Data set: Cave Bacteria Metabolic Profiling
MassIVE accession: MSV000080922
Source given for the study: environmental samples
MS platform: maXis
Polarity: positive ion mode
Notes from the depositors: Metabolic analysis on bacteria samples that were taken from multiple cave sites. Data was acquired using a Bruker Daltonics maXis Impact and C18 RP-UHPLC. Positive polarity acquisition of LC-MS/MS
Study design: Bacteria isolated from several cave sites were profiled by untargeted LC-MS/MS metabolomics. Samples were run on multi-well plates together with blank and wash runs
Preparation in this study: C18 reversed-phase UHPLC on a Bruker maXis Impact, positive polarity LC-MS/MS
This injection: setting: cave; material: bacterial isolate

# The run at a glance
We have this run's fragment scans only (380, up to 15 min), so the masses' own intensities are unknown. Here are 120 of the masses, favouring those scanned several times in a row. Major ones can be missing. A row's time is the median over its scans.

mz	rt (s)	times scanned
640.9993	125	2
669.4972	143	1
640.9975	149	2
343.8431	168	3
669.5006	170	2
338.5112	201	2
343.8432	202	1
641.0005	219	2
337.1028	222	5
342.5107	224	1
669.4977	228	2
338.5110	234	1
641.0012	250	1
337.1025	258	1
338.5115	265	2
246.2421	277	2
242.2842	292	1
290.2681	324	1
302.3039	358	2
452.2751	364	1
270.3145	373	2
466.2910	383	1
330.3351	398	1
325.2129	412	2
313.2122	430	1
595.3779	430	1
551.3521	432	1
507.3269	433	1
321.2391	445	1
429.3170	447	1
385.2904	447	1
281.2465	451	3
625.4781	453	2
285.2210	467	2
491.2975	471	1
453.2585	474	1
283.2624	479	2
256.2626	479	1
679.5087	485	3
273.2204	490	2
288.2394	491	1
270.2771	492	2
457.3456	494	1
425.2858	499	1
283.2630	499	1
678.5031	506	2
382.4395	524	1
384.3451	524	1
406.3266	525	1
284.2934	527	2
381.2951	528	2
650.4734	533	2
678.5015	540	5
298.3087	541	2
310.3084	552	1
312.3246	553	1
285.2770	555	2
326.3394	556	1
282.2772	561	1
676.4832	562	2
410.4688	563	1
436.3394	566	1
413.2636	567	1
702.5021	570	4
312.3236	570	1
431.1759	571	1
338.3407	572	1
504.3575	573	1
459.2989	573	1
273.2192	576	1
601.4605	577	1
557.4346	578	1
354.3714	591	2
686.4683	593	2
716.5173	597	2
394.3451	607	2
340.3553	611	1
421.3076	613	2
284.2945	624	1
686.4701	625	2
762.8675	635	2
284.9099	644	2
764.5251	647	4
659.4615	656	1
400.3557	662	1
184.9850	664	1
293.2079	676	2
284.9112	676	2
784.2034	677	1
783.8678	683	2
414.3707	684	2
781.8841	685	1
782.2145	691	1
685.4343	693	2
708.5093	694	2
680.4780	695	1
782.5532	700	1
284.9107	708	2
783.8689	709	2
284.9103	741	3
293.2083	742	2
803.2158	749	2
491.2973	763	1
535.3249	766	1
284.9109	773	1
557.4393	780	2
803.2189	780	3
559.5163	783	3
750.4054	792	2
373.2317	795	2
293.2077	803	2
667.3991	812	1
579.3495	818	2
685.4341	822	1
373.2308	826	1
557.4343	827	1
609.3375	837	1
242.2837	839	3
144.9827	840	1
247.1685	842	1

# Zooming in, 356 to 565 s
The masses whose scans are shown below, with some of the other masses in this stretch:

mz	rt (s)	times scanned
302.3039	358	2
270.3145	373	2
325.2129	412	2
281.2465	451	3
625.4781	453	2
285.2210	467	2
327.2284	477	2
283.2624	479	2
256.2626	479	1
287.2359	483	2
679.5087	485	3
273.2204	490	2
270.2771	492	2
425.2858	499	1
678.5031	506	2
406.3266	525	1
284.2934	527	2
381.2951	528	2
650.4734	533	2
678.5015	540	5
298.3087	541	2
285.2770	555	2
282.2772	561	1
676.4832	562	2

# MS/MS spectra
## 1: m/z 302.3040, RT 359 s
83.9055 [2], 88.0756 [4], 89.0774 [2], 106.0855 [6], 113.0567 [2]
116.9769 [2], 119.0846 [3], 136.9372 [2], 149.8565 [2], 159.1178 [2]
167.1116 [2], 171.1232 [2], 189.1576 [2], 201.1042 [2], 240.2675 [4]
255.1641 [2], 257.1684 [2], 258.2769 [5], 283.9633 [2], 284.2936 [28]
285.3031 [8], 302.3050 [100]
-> Best ion formula, uncertain: C18H40NO2+. Confidence 0.87.
Peaks: 88.0756 = C4H10NO+; 106.0855 = C4H12NO2+; 240.2675 = C16H34N+ (loss of C2H6O2); 258.2769 = C16H36NO+ (loss of C2H4O); 284.2936 = C18H38NO+ (loss of H2O); 302.3050 = precursor

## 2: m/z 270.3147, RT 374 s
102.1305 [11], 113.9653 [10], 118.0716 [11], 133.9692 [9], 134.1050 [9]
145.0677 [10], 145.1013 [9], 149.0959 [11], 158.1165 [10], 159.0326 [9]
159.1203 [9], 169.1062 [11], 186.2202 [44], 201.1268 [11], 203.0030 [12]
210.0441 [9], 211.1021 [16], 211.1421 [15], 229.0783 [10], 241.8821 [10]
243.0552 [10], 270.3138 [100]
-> Best ion formula, uncertain: C18H40N+.

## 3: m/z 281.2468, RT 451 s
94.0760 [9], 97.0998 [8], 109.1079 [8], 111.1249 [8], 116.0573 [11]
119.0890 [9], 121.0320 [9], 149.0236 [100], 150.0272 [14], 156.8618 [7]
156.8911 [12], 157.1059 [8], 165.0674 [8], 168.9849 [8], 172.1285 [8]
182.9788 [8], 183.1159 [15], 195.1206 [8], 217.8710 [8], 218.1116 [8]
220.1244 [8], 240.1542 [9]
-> Best ion formula, uncertain: C18H33O2+. This scan alone may not settle the call. Much of the strong signal is not assigned to this ion.

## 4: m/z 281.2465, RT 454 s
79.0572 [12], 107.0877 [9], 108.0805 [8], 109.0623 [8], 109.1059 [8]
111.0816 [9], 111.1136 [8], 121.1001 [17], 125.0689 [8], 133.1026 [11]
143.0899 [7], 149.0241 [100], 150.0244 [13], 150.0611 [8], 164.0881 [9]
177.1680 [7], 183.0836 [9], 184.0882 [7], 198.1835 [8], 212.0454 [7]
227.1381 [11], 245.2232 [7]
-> Best ion formula, uncertain: C18H33O2+. This scan alone may not settle the call. Much of the strong signal is not assigned to this ion.

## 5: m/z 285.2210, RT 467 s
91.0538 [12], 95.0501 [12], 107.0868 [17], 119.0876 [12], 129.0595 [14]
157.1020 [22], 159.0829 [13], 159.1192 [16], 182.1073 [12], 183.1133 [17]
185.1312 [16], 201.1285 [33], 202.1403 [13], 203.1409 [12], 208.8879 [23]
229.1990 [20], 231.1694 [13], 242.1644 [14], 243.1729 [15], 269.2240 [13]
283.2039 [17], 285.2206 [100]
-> Best ion formula, uncertain: C20H29O+.

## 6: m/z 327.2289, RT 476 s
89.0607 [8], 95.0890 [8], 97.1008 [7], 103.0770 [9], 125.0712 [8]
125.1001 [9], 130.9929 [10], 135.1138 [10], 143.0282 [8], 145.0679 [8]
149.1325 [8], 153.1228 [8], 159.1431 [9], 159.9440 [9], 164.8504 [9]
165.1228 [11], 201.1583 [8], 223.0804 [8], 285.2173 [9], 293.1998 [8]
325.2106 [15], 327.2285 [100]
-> Composition C20H32NaO2+; not identified further. This ion alone may not settle the call.

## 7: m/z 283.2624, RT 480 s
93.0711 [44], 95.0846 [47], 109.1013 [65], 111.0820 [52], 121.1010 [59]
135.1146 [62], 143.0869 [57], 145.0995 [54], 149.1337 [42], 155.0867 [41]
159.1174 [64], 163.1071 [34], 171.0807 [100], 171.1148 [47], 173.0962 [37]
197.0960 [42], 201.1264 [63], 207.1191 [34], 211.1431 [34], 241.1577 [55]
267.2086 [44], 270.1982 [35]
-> Composition C18H35O2+; not identified further. This scan alone may not settle the call. Much of the strong signal is not assigned to this ion.

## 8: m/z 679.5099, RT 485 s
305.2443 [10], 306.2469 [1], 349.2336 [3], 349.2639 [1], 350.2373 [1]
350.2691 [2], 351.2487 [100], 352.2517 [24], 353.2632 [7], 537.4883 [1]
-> Best ion formula, uncertain: C36H73NO8P+. What was isolated is the M+1 isotope of that ion. Confidence 0.54.

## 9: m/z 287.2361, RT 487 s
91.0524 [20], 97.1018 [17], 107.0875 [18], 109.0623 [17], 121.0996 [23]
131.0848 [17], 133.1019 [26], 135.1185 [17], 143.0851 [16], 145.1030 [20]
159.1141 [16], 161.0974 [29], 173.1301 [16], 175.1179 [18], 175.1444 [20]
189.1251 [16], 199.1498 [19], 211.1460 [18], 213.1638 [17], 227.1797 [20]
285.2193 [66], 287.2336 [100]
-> Composition C20H31O+; not identified further. Confidence 0.99.
Peaks: 97.1018 = C7H13+; 107.0875 = C8H11+; 121.0996 = C9H13+; 131.0848 = C10H11+; 133.1019 = C10H13+; 135.1185 = C10H15+; 143.0851 = C11H11+; 145.1030 = C11H13+; 161.0974 = C11H13O+; 199.1498 = C15H19+ (loss of C5H12O); 213.1638 = C16H21+ (loss of C4H10O); 227.1797 = C17H23+ (loss of C3H8O)

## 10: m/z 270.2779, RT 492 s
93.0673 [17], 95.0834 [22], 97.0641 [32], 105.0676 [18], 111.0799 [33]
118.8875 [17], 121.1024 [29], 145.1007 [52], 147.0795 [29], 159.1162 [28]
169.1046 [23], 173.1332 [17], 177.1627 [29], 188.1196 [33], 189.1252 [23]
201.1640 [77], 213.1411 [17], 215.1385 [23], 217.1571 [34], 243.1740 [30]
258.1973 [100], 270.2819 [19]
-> Best ion formula, uncertain: C17H36NO+. This scan alone may not settle the call. Much of the strong signal is not assigned to this ion.

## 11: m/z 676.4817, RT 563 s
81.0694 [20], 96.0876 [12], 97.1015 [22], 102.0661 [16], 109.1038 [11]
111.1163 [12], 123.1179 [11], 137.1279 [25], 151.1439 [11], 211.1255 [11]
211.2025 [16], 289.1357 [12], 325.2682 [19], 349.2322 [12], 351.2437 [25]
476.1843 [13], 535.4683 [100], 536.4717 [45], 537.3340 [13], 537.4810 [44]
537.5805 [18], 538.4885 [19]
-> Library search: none. No confident formula. Precursor loses C2H8NO4P to 535.4683. By mass alone: 123.1179 C9H15+, 111.1163 C8H15+, 97.1015 C7H13+.

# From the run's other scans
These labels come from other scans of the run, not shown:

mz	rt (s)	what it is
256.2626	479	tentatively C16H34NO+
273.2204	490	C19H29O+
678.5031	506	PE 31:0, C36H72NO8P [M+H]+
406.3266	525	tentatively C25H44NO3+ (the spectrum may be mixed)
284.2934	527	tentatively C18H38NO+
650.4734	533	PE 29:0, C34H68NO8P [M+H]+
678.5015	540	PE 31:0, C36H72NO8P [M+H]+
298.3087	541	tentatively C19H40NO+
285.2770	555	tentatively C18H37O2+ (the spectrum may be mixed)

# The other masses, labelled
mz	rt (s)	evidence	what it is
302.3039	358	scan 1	tentatively C18H40NO2+
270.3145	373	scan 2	tentatively C18H40N+
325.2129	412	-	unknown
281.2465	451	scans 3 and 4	tentatively C18H33O2+ (the spectrum may be mixed)
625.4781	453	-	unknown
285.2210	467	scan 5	tentatively C20H29O+
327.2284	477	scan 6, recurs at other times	probably C20H32NaO2+ (perhaps background, or a peak's tail)
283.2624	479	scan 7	probably C18H35O2+ (the spectrum may be mixed)
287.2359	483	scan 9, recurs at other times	C20H31O+ (perhaps background, or a peak's tail)
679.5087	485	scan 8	perhaps an isotope peak of C36H73NO8P+
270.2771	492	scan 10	tentatively C17H36NO+ (the spectrum may be mixed)
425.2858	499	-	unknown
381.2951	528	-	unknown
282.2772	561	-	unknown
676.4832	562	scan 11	unknown